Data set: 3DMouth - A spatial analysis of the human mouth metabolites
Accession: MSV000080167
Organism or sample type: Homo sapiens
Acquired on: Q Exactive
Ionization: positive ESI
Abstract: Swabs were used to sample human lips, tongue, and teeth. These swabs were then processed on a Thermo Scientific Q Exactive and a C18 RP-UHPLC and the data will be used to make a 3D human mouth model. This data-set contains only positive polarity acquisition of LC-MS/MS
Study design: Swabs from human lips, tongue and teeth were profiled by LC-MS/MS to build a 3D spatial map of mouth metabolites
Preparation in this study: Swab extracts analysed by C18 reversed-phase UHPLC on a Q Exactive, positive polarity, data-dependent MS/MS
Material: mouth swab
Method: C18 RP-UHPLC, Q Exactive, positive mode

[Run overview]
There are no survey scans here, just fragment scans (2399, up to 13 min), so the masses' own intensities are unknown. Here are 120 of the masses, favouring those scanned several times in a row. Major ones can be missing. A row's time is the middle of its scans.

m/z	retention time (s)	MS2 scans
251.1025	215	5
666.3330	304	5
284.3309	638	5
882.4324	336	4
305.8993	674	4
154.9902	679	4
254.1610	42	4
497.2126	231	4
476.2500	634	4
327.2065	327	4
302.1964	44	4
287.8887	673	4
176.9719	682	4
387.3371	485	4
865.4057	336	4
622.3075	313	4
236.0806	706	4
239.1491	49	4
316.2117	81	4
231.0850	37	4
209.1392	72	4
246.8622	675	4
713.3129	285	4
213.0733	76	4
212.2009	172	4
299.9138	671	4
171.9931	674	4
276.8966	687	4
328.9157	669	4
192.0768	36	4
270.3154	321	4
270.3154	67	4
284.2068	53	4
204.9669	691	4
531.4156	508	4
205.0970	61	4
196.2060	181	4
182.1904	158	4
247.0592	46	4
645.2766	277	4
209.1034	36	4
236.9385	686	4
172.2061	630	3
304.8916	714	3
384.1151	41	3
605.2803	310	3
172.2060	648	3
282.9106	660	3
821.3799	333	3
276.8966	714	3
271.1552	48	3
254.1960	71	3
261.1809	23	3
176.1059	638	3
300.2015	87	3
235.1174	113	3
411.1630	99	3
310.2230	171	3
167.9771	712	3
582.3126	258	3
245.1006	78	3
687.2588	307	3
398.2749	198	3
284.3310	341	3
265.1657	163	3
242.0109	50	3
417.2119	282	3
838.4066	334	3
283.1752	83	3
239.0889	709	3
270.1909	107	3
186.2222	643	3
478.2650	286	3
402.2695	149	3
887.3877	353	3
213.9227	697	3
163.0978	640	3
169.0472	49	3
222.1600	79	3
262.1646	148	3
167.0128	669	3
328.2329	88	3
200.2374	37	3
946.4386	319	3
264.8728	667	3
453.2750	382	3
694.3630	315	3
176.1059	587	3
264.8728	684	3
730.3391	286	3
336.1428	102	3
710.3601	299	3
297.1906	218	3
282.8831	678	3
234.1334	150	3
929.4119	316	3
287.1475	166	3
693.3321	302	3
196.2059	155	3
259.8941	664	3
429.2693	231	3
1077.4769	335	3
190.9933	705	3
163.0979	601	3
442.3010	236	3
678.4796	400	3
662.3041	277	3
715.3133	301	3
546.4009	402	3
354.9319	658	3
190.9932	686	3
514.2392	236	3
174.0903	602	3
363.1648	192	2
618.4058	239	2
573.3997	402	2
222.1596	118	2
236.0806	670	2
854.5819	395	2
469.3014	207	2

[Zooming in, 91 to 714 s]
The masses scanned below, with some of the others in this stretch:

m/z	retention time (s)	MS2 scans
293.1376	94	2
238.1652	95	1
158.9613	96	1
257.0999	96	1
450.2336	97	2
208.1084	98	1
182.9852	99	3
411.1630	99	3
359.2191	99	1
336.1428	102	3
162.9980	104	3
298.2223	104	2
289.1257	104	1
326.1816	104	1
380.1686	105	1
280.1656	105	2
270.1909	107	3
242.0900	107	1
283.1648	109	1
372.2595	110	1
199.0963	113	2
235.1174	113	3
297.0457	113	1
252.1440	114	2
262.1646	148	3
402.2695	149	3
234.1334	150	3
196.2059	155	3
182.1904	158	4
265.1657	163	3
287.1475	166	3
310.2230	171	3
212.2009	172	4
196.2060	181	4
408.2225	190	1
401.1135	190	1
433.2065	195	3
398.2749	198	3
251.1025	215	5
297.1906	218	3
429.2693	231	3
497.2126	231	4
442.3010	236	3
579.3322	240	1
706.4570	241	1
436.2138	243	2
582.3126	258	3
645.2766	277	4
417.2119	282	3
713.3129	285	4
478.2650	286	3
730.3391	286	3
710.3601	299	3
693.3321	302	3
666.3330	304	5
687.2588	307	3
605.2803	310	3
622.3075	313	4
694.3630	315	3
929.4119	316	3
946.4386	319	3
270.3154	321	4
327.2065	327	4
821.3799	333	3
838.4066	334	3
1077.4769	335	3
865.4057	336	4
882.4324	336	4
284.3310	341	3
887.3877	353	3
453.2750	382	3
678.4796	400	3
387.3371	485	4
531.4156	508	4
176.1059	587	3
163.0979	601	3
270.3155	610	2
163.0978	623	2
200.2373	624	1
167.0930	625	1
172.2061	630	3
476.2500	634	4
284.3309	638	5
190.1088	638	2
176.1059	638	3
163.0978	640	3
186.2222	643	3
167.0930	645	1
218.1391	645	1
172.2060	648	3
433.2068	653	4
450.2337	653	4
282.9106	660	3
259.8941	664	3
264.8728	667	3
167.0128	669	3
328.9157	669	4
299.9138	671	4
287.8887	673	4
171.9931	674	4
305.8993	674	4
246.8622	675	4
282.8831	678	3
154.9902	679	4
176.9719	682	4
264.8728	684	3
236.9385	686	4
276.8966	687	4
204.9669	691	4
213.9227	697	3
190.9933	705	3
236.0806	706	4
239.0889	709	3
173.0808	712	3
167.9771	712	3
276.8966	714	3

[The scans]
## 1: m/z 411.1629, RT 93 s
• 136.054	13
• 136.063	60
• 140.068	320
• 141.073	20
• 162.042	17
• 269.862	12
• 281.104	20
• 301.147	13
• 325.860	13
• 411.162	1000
The ion is C18H28NaO9+. Another ion of the same compound would help confirm this.

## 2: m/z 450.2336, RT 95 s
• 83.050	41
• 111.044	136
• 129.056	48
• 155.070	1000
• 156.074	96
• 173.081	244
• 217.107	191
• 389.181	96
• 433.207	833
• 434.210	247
[M+NH4]+ of C20H32O10, probably 1,4,7,14,17,20-hexaoxacyclohexacosane-8,13,21,26-tetrone, O=C1CCCCC(=O)OCCOCCOC(=O)CCCCC(=O)OCCOCCO1. Confidence 0.74. Likely class: Carboxylic acids and derivatives.
Candidates for C20H32O10 [M+NH4]+, with the chance of each: 1,4,7,14,17,20-hexaoxacyclohexacosane-8,13,21,26-tetrone, O=C1CCCCC(=O)OCCOCCOC(=O)CCCCC(=O)OCCOCCO1 74%; other 26%
Fragment ions: 433.207 = C20H33O10+; 389.181 = C18H29O9+; 217.107 = C10H17O5+; 129.056 = C6H9O3+; 111.044 = C6H7O2+; 83.050 = C5H7O+

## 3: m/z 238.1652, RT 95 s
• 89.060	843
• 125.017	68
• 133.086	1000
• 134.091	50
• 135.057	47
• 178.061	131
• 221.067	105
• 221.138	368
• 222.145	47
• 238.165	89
[M+NH4]+ of C10H20O5; best candidate, uncertain: 15-Crown-5, C1COCCOCCOCCOCCO1. Confidence 0.59. Likely class: Organooxygen compounds.
Candidates, with the chance of each: 15-Crown-5, C1COCCOCCOCCOCCO1 as [M+NH4]+ 59%; 2-[2-[2-[2-(2-aminoethoxy)ethoxy]ethoxy]ethoxy]ethanol, NCCOCCOCCOCCOCCO as [M+H]+ 5%; other 36%
Fragment ions: 238.165 = precursor; 221.138 = C10H21O5+; 89.060 = C4H9O2+

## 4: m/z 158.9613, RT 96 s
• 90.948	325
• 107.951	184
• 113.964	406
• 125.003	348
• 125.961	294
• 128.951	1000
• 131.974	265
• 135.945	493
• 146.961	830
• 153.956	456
Reads as salt cluster ion. Confidence 0.80.

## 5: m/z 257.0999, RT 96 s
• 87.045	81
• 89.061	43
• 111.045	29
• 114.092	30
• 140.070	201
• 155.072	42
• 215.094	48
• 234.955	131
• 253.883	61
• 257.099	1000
The ion is C10H18NaO6+. Another ion of the same compound would help confirm this.

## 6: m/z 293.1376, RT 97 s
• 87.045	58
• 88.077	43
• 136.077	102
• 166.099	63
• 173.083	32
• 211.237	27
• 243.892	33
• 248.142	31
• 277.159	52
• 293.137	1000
Ion formula probably C15H18N4NaO+. Another ion of the same compound would help confirm this. Confidence 0.74.
Fragment ions: 293.137 = precursor; 166.099 = C8H12N3O+; 136.077 = C8H10NO+; 88.077 = C4H10NO+

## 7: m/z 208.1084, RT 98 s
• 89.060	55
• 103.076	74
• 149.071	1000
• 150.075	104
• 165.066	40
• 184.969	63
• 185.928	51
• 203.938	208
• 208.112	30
Likely formula C10H13N3O2 ([M+H]+, ion C10H14N3O2+). Confidence 0.73.
Fragment ions: 149.071 = C8H9N2O+; 103.076 = C5H11O2+

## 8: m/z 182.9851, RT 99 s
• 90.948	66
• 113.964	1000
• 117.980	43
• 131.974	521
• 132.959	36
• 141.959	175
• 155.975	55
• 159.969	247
Reads as inorganic or metal-containing ion. Confidence 0.80.

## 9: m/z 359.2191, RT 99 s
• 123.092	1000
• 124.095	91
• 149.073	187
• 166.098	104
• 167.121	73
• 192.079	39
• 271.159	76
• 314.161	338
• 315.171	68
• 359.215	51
Ion formula probably C18H27N6O2+. Confidence 0.65.
Fragment ions: 314.161 = C16H20N5O2+; 271.159 = C15H19N4O+; 166.098 = C8H12N3O+; 149.073 = C8H9N2O+; 123.092 = C7H11N2+

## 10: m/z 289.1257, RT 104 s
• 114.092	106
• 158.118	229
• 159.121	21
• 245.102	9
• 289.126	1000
The ion is C11H22NaO7+. Another ion of the same compound would help confirm this.

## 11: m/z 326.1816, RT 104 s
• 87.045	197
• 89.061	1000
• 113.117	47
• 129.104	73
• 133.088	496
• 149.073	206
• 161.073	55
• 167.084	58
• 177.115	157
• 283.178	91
Likely formula C13H27NO8 ([M+H]+, ion C13H28NO8+). Confidence 0.87.
Candidates for C13H27NO8 [M+H]+, with the chance of each: NC(=O)OCCOCCOCCOCCOCCOCCO 47%; other 53%
Fragment ions: 283.178 = C12H27O7+; 89.061 = C4H9O2+; 87.045 = C4H7O2+

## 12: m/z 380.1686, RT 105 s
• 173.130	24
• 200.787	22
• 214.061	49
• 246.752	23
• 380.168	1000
Likely formula C18H23N5O3 ([M+Na]+, ion C18H23N5NaO3+). Another ion of the same compound would help confirm this. Confidence 0.81.

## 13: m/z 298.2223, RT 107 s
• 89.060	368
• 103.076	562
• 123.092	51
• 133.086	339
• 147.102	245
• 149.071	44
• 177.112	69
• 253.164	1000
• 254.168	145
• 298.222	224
Ion formula probably C13H32NO6+. Confidence 0.57.
Fragment ions: 298.222 = precursor; 253.164 = C11H25O6+; 147.102 = C7H15O3+; 103.076 = C5H11O2+; 89.060 = C4H9O2+

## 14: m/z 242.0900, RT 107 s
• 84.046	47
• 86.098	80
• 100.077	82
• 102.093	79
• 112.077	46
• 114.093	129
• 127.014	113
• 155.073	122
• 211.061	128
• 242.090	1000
The ion is C11H13N3NaO2+. Another ion of the same compound would help confirm this.

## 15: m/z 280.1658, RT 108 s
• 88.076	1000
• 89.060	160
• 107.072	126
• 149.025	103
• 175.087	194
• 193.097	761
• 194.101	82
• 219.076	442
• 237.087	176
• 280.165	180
Ion formula probably C14H22N3O3+. Confidence 0.52.
Fragment ions: 280.165 = precursor; 193.097 = C10H13N2O2+; 175.087 = C10H11N2O+; 149.025 = C8H5O3+; 107.072 = C4H11O3+; 88.076 = C4H10NO+

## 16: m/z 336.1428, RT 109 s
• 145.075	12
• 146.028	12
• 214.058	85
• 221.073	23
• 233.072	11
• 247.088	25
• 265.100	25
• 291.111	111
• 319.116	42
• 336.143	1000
Ion formula probably C16H19N5NaO2+. This scan alone may not settle the call. Confidence 0.71.
Fragment ions: 336.143 = precursor; 319.116 = C16H16N4NaO2+; 233.072 = C15H9N2O+; 221.073 = C14H9N2O+; 214.058 = C9H9N3NaO2+

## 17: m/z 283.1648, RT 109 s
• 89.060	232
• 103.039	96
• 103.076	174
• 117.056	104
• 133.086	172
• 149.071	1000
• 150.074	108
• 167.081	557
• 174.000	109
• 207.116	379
Ion formula probably C14H23N2O4+. Confidence 0.53.
Fragment ions: 167.081 = C8H11N2O2+; 149.071 = C8H9N2O+; 117.056 = C5H9O3+; 103.076 = C5H11O2+; 103.039 = C4H7O3+

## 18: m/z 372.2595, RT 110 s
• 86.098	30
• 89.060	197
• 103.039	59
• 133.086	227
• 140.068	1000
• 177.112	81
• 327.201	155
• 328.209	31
The ion is C16H38NO8+. This scan alone may not settle the call. Much of the strong signal is not assigned to this ion.

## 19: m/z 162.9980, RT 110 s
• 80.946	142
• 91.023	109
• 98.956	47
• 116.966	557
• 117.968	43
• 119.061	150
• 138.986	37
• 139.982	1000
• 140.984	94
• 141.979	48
Reads as inorganic or metal-containing ion. Confidence 0.80.

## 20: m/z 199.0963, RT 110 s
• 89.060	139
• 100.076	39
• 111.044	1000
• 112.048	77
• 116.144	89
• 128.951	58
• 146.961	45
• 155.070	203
The ion is C10H15O4+. This scan alone may not settle the call. Confidence 0.97.
Fragment ions: 111.044 = C6H7O2+; 89.060 = C4H9O2+

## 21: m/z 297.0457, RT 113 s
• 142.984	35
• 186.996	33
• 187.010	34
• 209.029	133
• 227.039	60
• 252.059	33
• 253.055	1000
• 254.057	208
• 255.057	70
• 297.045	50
Precursor loses CO2 to 253.055. Tentative formulas, best first: C12H14N2O3PS+ 0.50. Top candidate: [M+H]+ of C12H13N2O3PS.

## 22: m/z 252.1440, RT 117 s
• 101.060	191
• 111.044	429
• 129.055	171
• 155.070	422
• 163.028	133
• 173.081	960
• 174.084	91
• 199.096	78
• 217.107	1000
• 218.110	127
[M+NH4]+ of C10H18O6; a weak lead is 6-[2-(2-hydroxyethoxy)ethoxy]-6-oxohexanoic acid, O=C(O)CCCCC(=O)OCCOCCO or something close to it. Confidence 0.52.
Candidates for C10H18O6 [M+NH4]+, with the chance of each: 6-[2-(2-hydroxyethoxy)ethoxy]-6-oxohexanoic acid, O=C(O)CCCCC(=O)OCCOCCO 41%; bis(2-hydroxyethyl) hexanedioate, O=C(CCCCC(=O)OCCO)OCCO 22%; bis(2-hydroxyethyl) 3-methylpentanedioate, CC(CC(=O)OCCO)CC(=O)OCCO 4%; other 33%
Fragment ions: 217.107 = C10H17O5+; 199.096 = C10H15O4+; 129.055 = C6H9O3+; 111.044 = C6H7O2+; 101.060 = C5H9O2+

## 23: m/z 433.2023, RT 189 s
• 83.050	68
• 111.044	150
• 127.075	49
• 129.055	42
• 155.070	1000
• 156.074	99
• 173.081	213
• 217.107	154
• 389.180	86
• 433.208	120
[M+H]+ of C20H32O10; best candidate, uncertain: 1,4,7,14,17,20-hexaoxacyclohexacosane-8,13,21,26-tetrone, O=C1CCCCC(=O)OCCOCCOC(=O)CCCCC(=O)OCCOCCO1. Confidence 0.67. Likely class: Carboxylic acids and derivatives.
Candidates for C20H32O10 [M+H]+, with the chance of each: 1,4,7,14,17,20-hexaoxacyclohexacosane-8,13,21,26-tetrone, O=C1CCCCC(=O)OCCOCCOC(=O)CCCCC(=O)OCCOCCO1 67%; other 33%
Fragment ions: 433.208 = precursor; 389.180 = C18H29O9+; 217.107 = C10H17O5+; 129.055 = C6H9O3+; 127.075 = C7H11O2+; 111.044 = C6H7O2+; 83.050 = C5H7O+

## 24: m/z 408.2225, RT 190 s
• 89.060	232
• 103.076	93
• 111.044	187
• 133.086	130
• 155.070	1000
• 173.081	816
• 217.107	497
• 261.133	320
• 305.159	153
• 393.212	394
Ion formula probably C18H34NO9+. The call may need more than this one scan. Confidence 0.59.
Fragment ions: 305.159 = C14H25O7+; 261.133 = C12H21O6+; 217.107 = C10H17O5+; 111.044 = C6H7O2+; 103.076 = C5H11O2+; 89.060 = C4H9O2+

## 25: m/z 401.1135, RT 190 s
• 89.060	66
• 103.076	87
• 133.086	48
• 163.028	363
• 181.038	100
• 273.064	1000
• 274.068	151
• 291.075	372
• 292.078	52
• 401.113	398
Low-mass fragments fit 89.060 C4H9O2+. Tentative formulas, best first: C15H21N4O7S+ 0.10.

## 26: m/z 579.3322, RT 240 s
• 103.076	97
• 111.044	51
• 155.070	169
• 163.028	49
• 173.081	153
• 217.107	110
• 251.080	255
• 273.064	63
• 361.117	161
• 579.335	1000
Likely formula C26H52O12 ([M+Na]+, ion C26H52NaO12+). Another ion of the same compound would help confirm this. Confidence 0.90.
Fragment ions: 579.335 = precursor; 273.064 = C11H13O8+; 111.044 = C6H7O2+; 103.076 = C5H11O2+

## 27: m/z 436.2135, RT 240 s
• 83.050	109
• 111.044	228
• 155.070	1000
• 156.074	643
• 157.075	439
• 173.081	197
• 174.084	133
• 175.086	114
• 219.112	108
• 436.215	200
Reads as magnesium adduct ion (MgC16H34N3O9+). Confidence 0.76.

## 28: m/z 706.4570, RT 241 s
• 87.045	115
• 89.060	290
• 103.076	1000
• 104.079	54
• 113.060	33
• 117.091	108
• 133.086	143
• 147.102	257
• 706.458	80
Ion formula probably C32H68NO15+. Confidence 0.78.
Fragment ions: 706.458 = precursor; 147.102 = C7H15O3+; 117.091 = C6H13O2+; 103.076 = C5H11O2+; 89.060 = C4H9O2+; 87.045 = C4H7O2+

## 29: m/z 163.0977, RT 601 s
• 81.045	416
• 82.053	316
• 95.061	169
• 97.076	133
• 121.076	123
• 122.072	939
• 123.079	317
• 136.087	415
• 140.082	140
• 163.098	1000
The ion is C8H11N4+. Confidence 1.00.
Fragment ions: 163.098 = precursor; 136.087 = C7H10N3+; 122.072 = C6H8N3+; 121.076 = C7H9N2+; 97.076 = C5H9N2+; 95.061 = C5H7N2+; 81.045 = C4H5N2+

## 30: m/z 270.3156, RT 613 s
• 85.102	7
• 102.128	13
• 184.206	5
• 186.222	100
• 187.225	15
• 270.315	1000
The ion is C18H40N+. Confidence 1.00. Likely class: Organonitrogen compounds.
Fragment ions: 270.315 = precursor; 186.222 = C12H28N+; 184.206 = C12H26N+; 102.128 = C6H16N+; 85.102 = C6H13+

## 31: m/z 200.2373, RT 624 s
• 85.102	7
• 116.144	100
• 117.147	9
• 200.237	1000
The ion is C13H30N+. Confidence 1.00. Likely class: Organonitrogen compounds.
Fragment ions: 200.237 = precursor; 116.144 = C7H18N+; 85.102 = C6H13+

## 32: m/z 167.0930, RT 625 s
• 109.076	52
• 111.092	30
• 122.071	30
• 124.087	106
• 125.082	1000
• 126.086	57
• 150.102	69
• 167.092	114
Likely formula C7H10N4O ([M+H]+, ion C7H11N4O+). Confidence 0.95. Likely class: Organonitrogen compounds.
Candidates for C7H10N4O [M+H]+, with the chance of each: CC(=O)Nc1nc(C)nc(C)n1 (in silico) 6%; CC(=O)Nc1nnc(C)c(C)n1 (in silico) 5%; N-[6-(methylamino)pyrimidin-4-yl]acetamide, CNc1cc(NC(C)=O)ncn1 4%; other 85%
Fragment ions: 167.092 = precursor; 125.082 = C5H9N4+; 124.087 = C6H10N3+; 109.076 = C6H9N2+

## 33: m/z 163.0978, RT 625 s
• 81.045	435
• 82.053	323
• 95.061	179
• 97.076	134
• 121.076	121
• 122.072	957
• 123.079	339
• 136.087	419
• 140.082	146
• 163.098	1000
The ion is C8H11N4+. Confidence 1.00.
Fragment ions: 163.098 = precursor; 136.087 = C7H10N3+; 122.072 = C6H8N3+; 121.076 = C7H9N2+; 97.076 = C5H9N2+; 95.061 = C5H7N2+; 81.045 = C4H5N2+

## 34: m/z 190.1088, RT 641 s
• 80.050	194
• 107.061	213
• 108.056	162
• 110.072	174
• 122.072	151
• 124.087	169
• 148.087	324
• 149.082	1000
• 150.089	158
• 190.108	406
The ion is C9H12N5+. Confidence 0.97.
Fragment ions: 190.108 = precursor; 149.082 = C7H9N4+; 148.087 = C8H10N3+; 124.087 = C6H10N3+; 122.072 = C6H8N3+; 110.072 = C5H8N3+; 108.056 = C5H6N3+; 107.061 = C6H7N2+; 80.050 = C5H6N+

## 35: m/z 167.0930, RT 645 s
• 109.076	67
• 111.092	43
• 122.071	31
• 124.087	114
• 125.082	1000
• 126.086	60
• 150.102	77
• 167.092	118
Likely formula C7H10N4O ([M+H]+, ion C7H11N4O+). Confidence 0.95. Likely class: Organonitrogen compounds.
Candidates for C7H10N4O [M+H]+, with the chance of each: CC(=O)Nc1nc(C)nc(C)n1 (in silico) 6%; CC(=O)Nc1nnc(C)c(C)n1 (in silico) 5%; N-[6-(methylamino)pyrimidin-4-yl]acetamide, CNc1cc(NC(C)=O)ncn1 4%; other 85%
Fragment ions: 167.092 = precursor; 125.082 = C5H9N4+; 124.087 = C6H10N3+; 111.092 = C6H11N2+; 109.076 = C6H9N2+

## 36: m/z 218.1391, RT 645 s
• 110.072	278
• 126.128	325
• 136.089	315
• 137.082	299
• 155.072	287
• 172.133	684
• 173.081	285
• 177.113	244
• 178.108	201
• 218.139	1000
The ion is C10H20NO4+. Confidence 1.00. Likely class: Carboxylic acids and derivatives.
Fragment ions: 218.139 = precursor; 178.108 = C7H16NO4+; 177.113 = C8H17O4+; 172.133 = C9H18NO2+; 137.082 = C5H13O4+; 126.128 = C8H16N+

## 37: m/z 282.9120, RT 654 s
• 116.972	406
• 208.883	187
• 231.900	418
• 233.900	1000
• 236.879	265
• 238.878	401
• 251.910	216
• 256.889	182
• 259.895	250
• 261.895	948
Reads as inorganic or metal-containing ion. Confidence 0.80.

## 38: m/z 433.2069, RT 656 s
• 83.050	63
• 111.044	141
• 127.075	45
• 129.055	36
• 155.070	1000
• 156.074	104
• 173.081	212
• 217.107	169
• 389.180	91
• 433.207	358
[M+H]+ of C20H32O10; best candidate, uncertain: 1,4,7,14,17,20-hexaoxacyclohexacosane-8,13,21,26-tetrone, O=C1CCCCC(=O)OCCOCCOC(=O)CCCCC(=O)OCCOCCO1. Confidence 0.67. Likely class: Carboxylic acids and derivatives.
Candidates for C20H32O10 [M+H]+, with the chance of each: 1,4,7,14,17,20-hexaoxacyclohexacosane-8,13,21,26-tetrone, O=C1CCCCC(=O)OCCOCCOC(=O)CCCCC(=O)OCCOCCO1 67%; other 33%
Fragment ions: 433.207 = precursor; 389.180 = C18H29O9+; 217.107 = C10H17O5+; 127.075 = C7H11O2+; 111.044 = C6H7O2+; 83.050 = C5H7O+

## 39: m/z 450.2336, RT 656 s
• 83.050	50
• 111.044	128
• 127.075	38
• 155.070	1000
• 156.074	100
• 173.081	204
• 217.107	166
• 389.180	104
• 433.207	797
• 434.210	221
[M+NH4]+ of C20H32O10, probably 1,4,7,14,17,20-hexaoxacyclohexacosane-8,13,21,26-tetrone, O=C1CCCCC(=O)OCCOCCOC(=O)CCCCC(=O)OCCOCCO1. Confidence 0.74. Likely class: Carboxylic acids and derivatives.
Candidates for C20H32O10 [M+NH4]+, with the chance of each: 1,4,7,14,17,20-hexaoxacyclohexacosane-8,13,21,26-tetrone, O=C1CCCCC(=O)OCCOCCOC(=O)CCCCC(=O)OCCOCCO1 74%; other 26%
Fragment ions: 433.207 = C20H33O10+; 389.180 = C18H29O9+; 217.107 = C10H17O5+; 111.044 = C6H7O2+; 83.050 = C5H7O+

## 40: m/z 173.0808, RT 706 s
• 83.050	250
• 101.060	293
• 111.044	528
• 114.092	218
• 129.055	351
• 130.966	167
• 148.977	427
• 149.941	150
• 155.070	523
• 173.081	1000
The ion is C8H13O4+. May be an in-source fragment. Confidence 0.99.
Fragment ions: 129.055 = C6H9O3+; 111.044 = C6H7O2+; 101.060 = C5H9O2+; 83.050 = C5H7O+

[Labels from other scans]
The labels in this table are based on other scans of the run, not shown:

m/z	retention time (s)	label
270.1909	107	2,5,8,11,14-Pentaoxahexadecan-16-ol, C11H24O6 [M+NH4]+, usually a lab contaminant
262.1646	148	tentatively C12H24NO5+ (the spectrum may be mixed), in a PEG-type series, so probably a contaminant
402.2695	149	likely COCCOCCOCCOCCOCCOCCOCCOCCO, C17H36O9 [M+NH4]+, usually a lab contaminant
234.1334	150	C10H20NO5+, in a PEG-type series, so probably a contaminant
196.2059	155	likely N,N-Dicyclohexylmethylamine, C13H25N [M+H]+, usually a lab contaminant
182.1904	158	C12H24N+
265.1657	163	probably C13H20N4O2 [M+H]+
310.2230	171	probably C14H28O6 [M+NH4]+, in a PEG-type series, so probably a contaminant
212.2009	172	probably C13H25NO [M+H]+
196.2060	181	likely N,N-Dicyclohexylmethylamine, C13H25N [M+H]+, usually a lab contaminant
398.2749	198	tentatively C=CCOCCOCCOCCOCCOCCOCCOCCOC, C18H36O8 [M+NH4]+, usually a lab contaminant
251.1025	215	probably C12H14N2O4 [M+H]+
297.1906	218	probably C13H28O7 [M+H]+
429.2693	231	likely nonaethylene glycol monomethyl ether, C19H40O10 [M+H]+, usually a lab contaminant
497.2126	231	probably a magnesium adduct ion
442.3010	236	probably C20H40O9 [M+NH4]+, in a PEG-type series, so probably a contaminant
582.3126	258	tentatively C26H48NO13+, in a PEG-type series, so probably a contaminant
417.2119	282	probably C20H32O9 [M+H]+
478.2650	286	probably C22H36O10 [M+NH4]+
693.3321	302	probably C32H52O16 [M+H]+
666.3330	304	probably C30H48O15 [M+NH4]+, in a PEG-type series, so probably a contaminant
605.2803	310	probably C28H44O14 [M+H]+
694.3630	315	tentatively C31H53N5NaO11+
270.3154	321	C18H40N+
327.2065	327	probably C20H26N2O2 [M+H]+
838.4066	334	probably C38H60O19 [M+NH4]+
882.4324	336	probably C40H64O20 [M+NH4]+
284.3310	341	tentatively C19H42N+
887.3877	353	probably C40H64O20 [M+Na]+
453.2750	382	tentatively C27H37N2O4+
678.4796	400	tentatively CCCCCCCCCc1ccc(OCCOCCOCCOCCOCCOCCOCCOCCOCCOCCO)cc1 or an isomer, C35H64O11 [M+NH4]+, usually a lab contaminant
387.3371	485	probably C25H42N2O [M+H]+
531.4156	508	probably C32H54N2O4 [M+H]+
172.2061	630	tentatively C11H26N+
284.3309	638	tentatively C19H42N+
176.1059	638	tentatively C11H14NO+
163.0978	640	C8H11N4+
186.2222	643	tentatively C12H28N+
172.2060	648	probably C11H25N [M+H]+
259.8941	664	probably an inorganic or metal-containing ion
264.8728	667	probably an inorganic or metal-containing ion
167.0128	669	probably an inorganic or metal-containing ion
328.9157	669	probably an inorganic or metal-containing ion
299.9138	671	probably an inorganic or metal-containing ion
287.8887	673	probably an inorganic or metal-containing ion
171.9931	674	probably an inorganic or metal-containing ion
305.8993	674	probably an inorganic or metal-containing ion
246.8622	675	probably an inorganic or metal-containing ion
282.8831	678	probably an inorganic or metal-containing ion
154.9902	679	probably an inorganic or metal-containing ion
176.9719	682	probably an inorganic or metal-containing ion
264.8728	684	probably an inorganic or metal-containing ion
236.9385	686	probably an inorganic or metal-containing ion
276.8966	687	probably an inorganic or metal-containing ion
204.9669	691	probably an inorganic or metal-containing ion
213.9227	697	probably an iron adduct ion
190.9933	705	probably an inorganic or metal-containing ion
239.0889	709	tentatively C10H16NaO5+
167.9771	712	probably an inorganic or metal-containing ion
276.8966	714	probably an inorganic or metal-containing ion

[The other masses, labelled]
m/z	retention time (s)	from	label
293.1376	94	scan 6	tentatively C15H18N4NaO+
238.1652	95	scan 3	tentatively 15-Crown-5, C10H20O5 [M+NH4]+, usually a lab contaminant
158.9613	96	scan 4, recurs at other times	probably a salt cluster ion (perhaps background, or a peak's tail)
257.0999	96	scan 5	probably C10H18NaO6+
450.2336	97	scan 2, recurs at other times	likely 1,4,7,14,17,20-hexaoxacyclohexacosane-8,13,21,26-tetrone, C20H32O10 [M+NH4]+, usually a lab contaminant (perhaps background, or a peak's tail)
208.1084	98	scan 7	probably C10H13N3O2 [M+H]+
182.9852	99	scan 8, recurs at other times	probably an inorganic or metal-containing ion (perhaps background, or a peak's tail)
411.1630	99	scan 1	probably C18H28NaO9+
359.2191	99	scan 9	tentatively C18H27N6O2+
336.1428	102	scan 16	tentatively C16H19N5NaO2+
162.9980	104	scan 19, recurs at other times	probably an inorganic or metal-containing ion (perhaps background, or a peak's tail)
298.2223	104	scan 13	tentatively C13H32NO6+, in a PEG-type series, so probably a contaminant
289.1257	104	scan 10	probably C11H22NaO7+
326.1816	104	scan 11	probably C13H27NO8 [M+H]+
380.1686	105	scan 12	probably C18H23N5O3 [M+Na]+
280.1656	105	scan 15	tentatively C14H22N3O3+
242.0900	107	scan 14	probably C11H13N3NaO2+
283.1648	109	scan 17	tentatively C14H23N2O4+
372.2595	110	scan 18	probably C16H38NO8+ (the spectrum may be mixed), in a PEG-type series, so probably a contaminant
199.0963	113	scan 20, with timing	probably [M+H-2H2O]+ of the molecule that gives 252.1440 (C10H18O6), usually a lab contaminant
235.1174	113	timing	probably [M+H]+ of the molecule that gives 252.1440 (C10H18O6), usually a lab contaminant
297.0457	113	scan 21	unassigned
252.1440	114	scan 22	tentatively 6-[2-(2-hydroxyethoxy)ethoxy]-6-oxohexanoic acid or an isomer, C10H18O6 [M+NH4]+, usually a lab contaminant
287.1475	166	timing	probably [M+Na]+ of the molecule that gives 265.1657 (C13H20N4O2)
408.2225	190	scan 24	tentatively C18H34NO9+
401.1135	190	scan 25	unassigned
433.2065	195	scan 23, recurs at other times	tentatively 1,4,7,14,17,20-hexaoxacyclohexacosane-8,13,21,26-tetrone, C20H32O10 [M+H]+, usually a lab contaminant (perhaps background, or a peak's tail)
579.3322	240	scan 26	probably C26H52O12 [M+Na]+
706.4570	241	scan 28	tentatively C32H68NO15+, in a PEG-type series, so probably a contaminant
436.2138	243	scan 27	probably a magnesium adduct ion
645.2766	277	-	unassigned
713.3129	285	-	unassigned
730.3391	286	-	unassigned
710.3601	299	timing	probably [M+NH4]+ of the molecule that gives 693.3321 (C32H52O16)
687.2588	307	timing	probably [M+K]+ of the molecule that gives 666.3330 (C30H48O15), in a PEG-type series, so probably a contaminant
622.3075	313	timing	probably [M+NH4]+ of the molecule that gives 605.2803 (C28H44O14)
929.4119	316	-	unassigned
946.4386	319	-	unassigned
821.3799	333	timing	probably [M+H]+ of the molecule that gives 838.4066 (C38H60O19)
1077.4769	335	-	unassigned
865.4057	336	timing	probably [M+H]+ of the molecule that gives 882.4324 (C40H64O20)
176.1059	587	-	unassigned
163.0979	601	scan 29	C8H11N4+
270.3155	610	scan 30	C18H40N+
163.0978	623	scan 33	C8H11N4+
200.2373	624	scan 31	C13H30N+
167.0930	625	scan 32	probably C7H10N4O [M+H]+
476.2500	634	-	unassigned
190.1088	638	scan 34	C9H12N5+
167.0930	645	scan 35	probably C7H10N4O [M+H]+
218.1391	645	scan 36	C10H20NO4+
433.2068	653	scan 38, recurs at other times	tentatively 1,4,7,14,17,20-hexaoxacyclohexacosane-8,13,21,26-tetrone, C20H32O10 [M+H]+, usually a lab contaminant (perhaps background, or a peak's tail)
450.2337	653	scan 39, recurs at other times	likely 1,4,7,14,17,20-hexaoxacyclohexacosane-8,13,21,26-tetrone, C20H32O10 [M+NH4]+, usually a lab contaminant (perhaps background, or a peak's tail)
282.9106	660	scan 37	probably an inorganic or metal-containing ion
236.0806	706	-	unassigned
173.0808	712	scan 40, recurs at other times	C8H13O4+ (perhaps background, or a peak's tail)

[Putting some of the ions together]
- At 114 s, 3 masses probably come from one molecule, tentatively 6-[2-(2-hydroxyethoxy)ethoxy]-6-oxohexanoic acid or an isomer (C10H18O6), usually a lab contaminant: 252.1440 [M+NH4]+, 235.1174 [M+H]+ and 199.0963 [M+H-2H2O]+.
- At 163 s, 2 masses probably come from one molecule, C13H20N4O2: 265.1657 [M+H]+ and 287.1475 [M+Na]+.
- At 302 s, 2 masses probably come from one molecule, C32H52O16: 693.3321 [M+H]+ and 710.3601 [M+NH4]+.
- At 304 s, 2 masses probably come from one molecule, C30H48O15, in a PEG-type series, so probably a contaminant: 666.3330 [M+NH4]+ and 687.2588 [M+K]+.
- At 310 s, 2 masses probably come from one molecule, C28H44O14: 605.2803 [M+H]+ and 622.3075 [M+NH4]+.
- At 334 s, 2 masses probably come from one molecule, C38H60O19: 838.4066 [M+NH4]+ and 821.3799 [M+H]+.
- At 336 s, 2 masses probably come from one molecule, C40H64O20: 882.4324 [M+NH4]+ and 865.4057 [M+H]+.